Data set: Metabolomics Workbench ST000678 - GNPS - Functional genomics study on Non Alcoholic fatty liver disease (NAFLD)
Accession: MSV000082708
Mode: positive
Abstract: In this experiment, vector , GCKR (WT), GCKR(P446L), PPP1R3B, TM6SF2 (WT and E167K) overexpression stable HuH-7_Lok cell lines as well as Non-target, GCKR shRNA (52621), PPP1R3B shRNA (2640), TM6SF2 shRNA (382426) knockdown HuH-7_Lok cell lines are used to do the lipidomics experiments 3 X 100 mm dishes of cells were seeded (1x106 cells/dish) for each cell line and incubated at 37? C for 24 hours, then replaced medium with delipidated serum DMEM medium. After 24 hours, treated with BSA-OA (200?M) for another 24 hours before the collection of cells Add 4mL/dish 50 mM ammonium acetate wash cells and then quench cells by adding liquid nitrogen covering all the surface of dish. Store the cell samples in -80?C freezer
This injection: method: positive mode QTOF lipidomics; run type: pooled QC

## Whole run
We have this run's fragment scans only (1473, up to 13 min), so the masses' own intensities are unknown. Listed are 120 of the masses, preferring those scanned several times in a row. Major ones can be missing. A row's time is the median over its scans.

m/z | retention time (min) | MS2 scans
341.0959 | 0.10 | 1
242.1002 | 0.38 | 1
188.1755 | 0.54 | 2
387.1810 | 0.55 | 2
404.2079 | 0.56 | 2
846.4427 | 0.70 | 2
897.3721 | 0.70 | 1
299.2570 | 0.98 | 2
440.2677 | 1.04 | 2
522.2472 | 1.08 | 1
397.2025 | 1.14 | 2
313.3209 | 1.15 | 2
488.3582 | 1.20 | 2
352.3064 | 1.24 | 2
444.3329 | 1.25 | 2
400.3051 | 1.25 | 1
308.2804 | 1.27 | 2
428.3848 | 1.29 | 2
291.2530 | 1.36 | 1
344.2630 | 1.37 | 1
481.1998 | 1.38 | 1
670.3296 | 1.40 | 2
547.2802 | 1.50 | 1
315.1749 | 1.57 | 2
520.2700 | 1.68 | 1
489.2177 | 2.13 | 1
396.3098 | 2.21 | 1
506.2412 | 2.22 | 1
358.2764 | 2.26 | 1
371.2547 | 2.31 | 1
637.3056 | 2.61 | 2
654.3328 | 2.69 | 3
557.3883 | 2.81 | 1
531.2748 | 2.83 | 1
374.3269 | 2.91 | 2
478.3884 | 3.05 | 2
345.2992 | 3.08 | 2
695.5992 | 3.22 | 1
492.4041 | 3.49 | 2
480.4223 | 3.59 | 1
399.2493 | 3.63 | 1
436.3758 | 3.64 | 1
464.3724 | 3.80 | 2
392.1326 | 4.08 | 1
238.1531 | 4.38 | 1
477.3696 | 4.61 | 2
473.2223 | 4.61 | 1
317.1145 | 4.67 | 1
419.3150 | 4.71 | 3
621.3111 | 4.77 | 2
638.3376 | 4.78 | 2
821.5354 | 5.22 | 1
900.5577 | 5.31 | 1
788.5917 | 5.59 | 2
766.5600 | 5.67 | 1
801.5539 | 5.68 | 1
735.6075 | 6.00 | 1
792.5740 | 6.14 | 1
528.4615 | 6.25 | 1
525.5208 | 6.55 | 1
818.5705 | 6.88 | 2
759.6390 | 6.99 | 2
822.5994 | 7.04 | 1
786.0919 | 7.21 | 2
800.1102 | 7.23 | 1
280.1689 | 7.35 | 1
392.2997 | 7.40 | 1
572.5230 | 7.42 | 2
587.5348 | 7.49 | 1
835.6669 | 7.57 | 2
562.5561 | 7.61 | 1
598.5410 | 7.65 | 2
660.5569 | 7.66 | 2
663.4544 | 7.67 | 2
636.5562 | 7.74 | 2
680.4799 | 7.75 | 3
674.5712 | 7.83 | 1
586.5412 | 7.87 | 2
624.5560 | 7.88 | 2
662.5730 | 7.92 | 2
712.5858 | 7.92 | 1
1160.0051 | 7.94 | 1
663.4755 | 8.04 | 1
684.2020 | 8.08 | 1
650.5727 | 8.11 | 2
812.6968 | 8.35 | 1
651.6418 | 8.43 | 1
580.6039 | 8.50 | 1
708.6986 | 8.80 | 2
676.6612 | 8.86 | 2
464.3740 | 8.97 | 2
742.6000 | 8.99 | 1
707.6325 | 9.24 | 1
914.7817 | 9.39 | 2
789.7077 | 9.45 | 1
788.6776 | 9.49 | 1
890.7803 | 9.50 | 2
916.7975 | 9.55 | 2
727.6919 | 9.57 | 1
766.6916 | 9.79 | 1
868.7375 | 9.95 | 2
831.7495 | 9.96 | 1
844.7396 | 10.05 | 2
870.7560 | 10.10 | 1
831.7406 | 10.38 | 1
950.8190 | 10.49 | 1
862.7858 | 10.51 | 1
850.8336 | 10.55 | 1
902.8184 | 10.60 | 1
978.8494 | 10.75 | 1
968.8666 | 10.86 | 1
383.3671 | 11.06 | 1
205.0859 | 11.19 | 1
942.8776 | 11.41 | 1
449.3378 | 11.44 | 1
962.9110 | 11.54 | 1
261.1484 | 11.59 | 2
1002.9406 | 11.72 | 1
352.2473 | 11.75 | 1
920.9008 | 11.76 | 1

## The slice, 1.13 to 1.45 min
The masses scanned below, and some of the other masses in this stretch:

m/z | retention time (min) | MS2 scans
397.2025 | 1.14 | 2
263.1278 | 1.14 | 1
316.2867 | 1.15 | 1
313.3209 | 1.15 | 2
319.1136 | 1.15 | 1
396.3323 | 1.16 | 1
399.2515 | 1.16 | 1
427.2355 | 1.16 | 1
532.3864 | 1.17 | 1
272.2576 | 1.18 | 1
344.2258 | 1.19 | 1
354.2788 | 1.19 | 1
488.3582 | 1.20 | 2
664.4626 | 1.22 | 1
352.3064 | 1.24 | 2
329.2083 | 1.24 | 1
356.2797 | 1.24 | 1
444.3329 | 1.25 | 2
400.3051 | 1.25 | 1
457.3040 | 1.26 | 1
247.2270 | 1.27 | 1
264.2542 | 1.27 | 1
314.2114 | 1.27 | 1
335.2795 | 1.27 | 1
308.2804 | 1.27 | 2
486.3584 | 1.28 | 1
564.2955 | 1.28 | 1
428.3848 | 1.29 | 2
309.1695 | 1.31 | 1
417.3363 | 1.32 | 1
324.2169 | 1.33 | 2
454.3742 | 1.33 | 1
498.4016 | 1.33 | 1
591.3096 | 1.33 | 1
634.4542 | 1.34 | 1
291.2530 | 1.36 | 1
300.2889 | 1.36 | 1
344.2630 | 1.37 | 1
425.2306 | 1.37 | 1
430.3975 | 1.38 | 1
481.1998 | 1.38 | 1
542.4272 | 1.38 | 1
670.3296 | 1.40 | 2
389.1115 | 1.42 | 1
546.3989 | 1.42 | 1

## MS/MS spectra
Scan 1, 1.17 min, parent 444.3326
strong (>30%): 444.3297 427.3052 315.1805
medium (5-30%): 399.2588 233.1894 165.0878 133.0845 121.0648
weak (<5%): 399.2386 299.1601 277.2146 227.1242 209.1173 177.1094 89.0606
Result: Likely CC(C)(C)CC(C)(C)c1ccc(OCCOCCOCCOCCOCCO)cc1 (C24H42O6, [M+NH4]+). Class: Benzene and substituted derivatives. This scan alone may not settle the call.
Candidates for C24H42O6 [M+NH4]+, with the chance of each: CC(C)(C)CC(C)(C)c1ccc(OCCOCCOCCOCCOCCO)cc1 (72%); other (28%)

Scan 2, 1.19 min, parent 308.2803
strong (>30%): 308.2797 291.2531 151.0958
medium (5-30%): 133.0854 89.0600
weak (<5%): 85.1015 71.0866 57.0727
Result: Best ion formula, uncertain: C16H38NO4+.
Candidates for C16H34O4 [M+NH4]+, with the chance of each: 2-[2-(2-decoxyethoxy)ethoxy]ethanol, CCCCCCCCCCOCCOCCOCCO (20%); 2-[2-[2-(3-methylnonoxy)ethoxy]ethoxy]ethanol, CCCCCCC(C)CCOCCOCCOCCO (4%); 2-[2-[2-(8-methylnonoxy)ethoxy]ethoxy]ethanol, CC(C)CCCCCCCOCCOCCOCCO (4%); 2-[2-[2-(2-methylnonoxy)ethoxy]ethoxy]ethanol, CCCCCCCC(C)COCCOCCOCCO (3%); other (69%)

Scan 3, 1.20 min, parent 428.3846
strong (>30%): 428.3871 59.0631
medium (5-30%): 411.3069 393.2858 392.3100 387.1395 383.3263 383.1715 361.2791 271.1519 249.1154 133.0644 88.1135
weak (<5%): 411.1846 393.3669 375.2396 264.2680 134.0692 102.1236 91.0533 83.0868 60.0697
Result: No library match. No formula scored well. Losses from the precursor: C2H7N to 383.3263. Fragments with one fitting formula: 91.0533 C7H7+.

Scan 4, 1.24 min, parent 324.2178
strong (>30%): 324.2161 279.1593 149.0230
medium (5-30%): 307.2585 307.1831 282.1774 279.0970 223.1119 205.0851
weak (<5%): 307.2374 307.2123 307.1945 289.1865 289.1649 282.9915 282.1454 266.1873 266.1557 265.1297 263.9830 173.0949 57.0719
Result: Best ion formula, uncertain: C18H30NO4+. This scan alone may not settle the call.

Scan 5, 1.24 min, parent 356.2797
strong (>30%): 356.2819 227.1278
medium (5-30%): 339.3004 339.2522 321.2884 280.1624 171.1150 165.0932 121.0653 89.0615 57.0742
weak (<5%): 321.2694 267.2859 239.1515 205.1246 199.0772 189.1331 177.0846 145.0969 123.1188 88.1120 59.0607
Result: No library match. Tentative formulas, best first: C20H38NO4+, score 0.45. Losses from the precursor: NH3 to 339.2522. Fragments with one fitting formula: 121.0653 C8H9O+.

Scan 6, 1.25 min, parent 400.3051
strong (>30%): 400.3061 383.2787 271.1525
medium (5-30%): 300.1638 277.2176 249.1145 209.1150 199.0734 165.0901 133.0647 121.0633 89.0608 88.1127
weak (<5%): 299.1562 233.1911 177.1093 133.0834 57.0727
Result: Tentatively Triton X-45(n=4), CC(C)(C)CC(C)(C)c1ccc(OCCOCCOCCOCCO)cc1 (C22H38O5, [M+NH4]+). This scan alone may not settle the call.
Candidates for C22H38O5 [M+NH4]+, with the chance of each: Triton X-45(n=4), CC(C)(C)CC(C)(C)c1ccc(OCCOCCOCCOCCO)cc1 (51%); CCCCCC(C)(C)c1ccc(OCCOCCOCCOCCO)cc1 (3%); other (46%)

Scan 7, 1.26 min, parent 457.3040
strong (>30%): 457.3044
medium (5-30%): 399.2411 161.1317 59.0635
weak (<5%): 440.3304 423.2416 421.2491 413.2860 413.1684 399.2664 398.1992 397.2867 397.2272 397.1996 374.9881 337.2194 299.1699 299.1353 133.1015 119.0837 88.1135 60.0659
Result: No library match. No formula scored well. Fragments with one fitting formula: 161.1317 C12H17+, 133.1015 C10H13+.

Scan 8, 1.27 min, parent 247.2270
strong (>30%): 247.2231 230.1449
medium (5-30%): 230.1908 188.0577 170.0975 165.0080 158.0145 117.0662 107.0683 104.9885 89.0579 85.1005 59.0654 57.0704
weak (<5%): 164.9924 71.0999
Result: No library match. No formula scored well. Fragments with one fitting formula: 85.1005 C6H13+, 57.0704 C4H9+.

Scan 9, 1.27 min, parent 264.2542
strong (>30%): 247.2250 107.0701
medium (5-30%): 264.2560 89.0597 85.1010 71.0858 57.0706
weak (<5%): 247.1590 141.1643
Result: Likely formula C14H30O3 ([M+NH4]+, ion C14H34NO3+).

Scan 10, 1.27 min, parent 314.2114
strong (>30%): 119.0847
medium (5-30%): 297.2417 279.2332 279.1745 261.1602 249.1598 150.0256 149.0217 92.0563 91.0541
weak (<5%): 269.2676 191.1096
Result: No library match. Tentative formulas, best first: C20H28NO2+, score 0.30. Losses from the precursor: H2O + NH3 to 279.1745. Fragments with one fitting formula: 119.0847 C9H11+, 91.0541 C7H7+.

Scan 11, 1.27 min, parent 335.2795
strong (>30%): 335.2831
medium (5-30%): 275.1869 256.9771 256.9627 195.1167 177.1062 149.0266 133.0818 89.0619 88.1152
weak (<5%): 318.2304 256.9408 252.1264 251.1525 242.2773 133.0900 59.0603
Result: Best ion formula, uncertain: C18H39O5+. This scan alone may not settle the call.

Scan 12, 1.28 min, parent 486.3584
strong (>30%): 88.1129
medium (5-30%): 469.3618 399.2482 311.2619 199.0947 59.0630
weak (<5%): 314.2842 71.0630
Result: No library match. Tentative formulas, best first: C30H48NO4+, score 0.44. Fragments with one fitting formula: 88.1129 C5H14N+.

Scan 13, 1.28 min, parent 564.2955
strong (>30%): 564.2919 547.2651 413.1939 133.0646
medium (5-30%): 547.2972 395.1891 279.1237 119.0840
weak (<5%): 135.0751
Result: Likely formula C33H38O7 ([M+NH4]+, ion C33H42NO7+).

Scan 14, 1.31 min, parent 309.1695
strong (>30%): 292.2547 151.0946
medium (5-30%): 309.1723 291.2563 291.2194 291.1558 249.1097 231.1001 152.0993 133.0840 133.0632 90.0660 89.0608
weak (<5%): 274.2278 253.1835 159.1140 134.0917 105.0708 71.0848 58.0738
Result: Best ion formula, uncertain: C17H25O5+. The call may need more than this one scan. Much of the strong signal is not assigned to this ion.

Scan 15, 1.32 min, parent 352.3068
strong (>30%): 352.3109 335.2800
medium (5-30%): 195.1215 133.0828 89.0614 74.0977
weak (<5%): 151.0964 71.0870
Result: Best ion formula, uncertain: C18H42NO5+. The call may need more than this one scan.
Candidates for C18H38O5 [M+NH4]+, with the chance of each: 2-[2-[2-(2-decoxyethoxy)ethoxy]ethoxy]ethanol, CCCCCCCCCCOCCOCCOCCOCCO (14%); 2-[2-[2-(2-decan-2-yloxyethoxy)ethoxy]ethoxy]ethanol, CCCCCCCCC(C)OCCOCCOCCOCCO (8%); other (78%)

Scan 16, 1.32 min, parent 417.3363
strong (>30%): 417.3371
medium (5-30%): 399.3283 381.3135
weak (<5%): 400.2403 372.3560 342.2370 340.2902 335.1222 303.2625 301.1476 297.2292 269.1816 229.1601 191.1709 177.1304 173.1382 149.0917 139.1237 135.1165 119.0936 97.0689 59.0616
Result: Likely formula C27H44O3 ([M+H]+, ion C27H45O3+).

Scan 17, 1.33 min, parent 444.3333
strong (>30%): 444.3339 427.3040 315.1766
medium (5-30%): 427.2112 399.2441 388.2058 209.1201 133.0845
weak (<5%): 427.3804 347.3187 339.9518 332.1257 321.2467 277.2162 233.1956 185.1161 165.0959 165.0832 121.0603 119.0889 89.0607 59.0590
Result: Likely CC(C)(C)CC(C)(C)c1ccc(OCCOCCOCCOCCOCCO)cc1 (C24H42O6, [M+NH4]+). This scan alone may not settle the call.
Candidates for C24H42O6 [M+NH4]+, with the chance of each: CC(C)(C)CC(C)(C)c1ccc(OCCOCCOCCOCCOCCO)cc1 (72%); other (28%)

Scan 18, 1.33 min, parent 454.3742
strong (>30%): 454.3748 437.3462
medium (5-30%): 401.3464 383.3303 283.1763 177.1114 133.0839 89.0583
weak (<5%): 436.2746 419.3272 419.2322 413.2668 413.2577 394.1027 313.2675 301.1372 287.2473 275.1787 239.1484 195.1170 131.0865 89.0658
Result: Likely formula C23H48O7 ([M+NH4]+, ion C23H52NO7+). This scan alone may not settle the call.
Candidates for C23H48O7 [M+NH4]+, with the chance of each: CCCCCCCCCCCOCCOCCOCCOCCOCCOCCO (36%); other (64%)

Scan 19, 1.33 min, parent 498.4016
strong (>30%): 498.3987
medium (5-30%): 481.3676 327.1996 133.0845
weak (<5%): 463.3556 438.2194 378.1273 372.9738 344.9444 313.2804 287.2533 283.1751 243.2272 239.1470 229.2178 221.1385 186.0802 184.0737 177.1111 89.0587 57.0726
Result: Best ion formula, uncertain: C25H56NO8+. This scan alone may not settle the call.

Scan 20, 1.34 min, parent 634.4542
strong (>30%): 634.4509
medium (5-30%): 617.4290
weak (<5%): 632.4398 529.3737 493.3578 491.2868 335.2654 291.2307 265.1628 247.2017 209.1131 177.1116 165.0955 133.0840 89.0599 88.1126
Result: Tentatively Nonoxynol-9, CCCCCCCCCc1ccc(OCCOCCOCCOCCOCCOCCOCCOCCOCCO)cc1 (C33H60O10, [M+NH4]+).
Candidates for C33H60O10 [M+NH4]+, with the chance of each: Nonoxynol-9, CCCCCCCCCc1ccc(OCCOCCOCCOCCOCCOCCOCCOCCOCCO)cc1 (55%); CCC(C)CCC(CC)c1ccc(OCCOCCOCCOCCOCCOCCOCCOCCOCCO)cc1 (7%); CCC(C)CC(C)(CC)c1ccc(OCCOCCOCCOCCOCCOCCOCCOCCOCCO)cc1 (6%); CCCCCCC(C)(C)c1ccc(OCCOCCOCCOCCOCCOCCOCCOCCOCCO)cc1 (4%); other (28%)

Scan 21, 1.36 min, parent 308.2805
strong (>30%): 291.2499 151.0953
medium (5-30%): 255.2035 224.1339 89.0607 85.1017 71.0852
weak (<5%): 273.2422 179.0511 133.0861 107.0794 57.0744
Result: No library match. No formula scored well. Fragments with one fitting formula: 85.1017 C6H13+, 71.0852 C5H11+.

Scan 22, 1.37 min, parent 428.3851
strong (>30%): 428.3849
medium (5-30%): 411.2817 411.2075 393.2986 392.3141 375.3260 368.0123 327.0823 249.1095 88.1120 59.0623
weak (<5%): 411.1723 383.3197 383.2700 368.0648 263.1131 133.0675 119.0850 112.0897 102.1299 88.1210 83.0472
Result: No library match. No formula scored well. Fragments with one fitting formula: 119.0850 C9H11+, 88.1120 C5H14N+.

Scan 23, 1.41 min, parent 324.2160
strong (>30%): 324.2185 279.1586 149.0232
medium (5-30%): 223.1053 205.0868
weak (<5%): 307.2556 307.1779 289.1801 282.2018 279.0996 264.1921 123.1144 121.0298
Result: Likely formula C18H26O4 ([M+NH4]+, ion C18H30NO4+). This scan alone may not settle the call.
Candidates for C18H26O4 [M+NH4]+, with the chance of each: 1-O-butyl 4-O-hexyl benzene-1,4-dicarboxylate, CCCCCCOC(=O)c1ccc(C(=O)OCCCC)cc1 (9%); 1-O-butyl 2-O-hexyl benzene-1,2-dicarboxylate, CCCCCCOC(=O)c1ccccc1C(=O)OCCCC (5%); 1-O-butyl 3-O-hexyl benzene-1,3-dicarboxylate, CCCCCCOC(=O)c1cccc(C(=O)OCCCC)c1 (3%); other (83%)

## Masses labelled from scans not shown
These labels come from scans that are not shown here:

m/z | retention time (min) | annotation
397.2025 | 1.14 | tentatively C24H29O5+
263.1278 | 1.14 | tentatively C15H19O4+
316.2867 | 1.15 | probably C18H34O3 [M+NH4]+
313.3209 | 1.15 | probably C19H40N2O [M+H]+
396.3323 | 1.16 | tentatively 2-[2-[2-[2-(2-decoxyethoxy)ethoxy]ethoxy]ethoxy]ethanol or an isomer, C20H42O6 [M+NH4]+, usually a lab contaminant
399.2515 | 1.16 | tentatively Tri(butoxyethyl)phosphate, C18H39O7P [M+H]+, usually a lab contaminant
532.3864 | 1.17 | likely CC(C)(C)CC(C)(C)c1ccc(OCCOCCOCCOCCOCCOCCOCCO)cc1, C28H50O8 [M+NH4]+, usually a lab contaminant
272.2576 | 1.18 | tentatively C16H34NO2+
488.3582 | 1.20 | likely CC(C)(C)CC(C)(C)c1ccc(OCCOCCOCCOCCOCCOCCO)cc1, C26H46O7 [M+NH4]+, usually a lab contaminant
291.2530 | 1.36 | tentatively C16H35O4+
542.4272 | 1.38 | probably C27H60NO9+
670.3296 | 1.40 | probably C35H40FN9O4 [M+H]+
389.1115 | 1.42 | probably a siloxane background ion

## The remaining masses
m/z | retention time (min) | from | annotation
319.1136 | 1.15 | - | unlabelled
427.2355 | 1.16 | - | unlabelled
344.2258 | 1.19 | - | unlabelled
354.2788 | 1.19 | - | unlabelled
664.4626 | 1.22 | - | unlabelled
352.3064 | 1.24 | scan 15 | tentatively C18H42NO5+
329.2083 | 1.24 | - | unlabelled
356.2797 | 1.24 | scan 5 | unlabelled
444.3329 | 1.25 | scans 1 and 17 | likely CC(C)(C)CC(C)(C)c1ccc(OCCOCCOCCOCCOCCO)cc1, C24H42O6 [M+NH4]+, usually a lab contaminant
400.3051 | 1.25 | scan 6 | tentatively Triton X-45(n=4), C22H38O5 [M+NH4]+, usually a lab contaminant
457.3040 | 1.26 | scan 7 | unlabelled
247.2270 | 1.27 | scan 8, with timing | probably [M+H]+ of the molecule that gives 264.2542 (C14H30O3)
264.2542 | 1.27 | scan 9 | probably C14H30O3 [M+NH4]+
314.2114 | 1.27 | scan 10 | unlabelled
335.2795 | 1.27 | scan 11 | tentatively C18H39O5+
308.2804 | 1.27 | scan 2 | tentatively C16H38NO4+
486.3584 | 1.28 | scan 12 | unlabelled
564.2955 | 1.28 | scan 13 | probably C33H38O7 [M+NH4]+
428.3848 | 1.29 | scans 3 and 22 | unlabelled
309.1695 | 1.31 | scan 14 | tentatively C17H25O5+ (the spectrum may be mixed)
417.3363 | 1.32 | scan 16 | probably C27H44O3 [M+H]+
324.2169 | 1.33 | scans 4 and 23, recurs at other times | probably C18H26O4 [M+NH4]+ (perhaps background, or a peak's tail)
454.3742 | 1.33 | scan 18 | probably C23H48O7 [M+NH4]+
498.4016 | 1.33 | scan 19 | tentatively C25H56NO8+
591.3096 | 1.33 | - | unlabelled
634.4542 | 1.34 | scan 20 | tentatively Nonoxynol-9, C33H60O10 [M+NH4]+, usually a lab contaminant
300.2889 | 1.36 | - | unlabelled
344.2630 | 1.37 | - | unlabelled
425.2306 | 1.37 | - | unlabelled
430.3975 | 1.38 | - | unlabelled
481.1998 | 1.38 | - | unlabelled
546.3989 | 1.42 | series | likely an ethoxylated polymer, in a series 44.026 Da apart in neutral mass

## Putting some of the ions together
- At 1.27 min, 2 masses probably come from one molecule, C14H30O3: 264.2542 [M+NH4]+ and 247.2270 [M+H]+.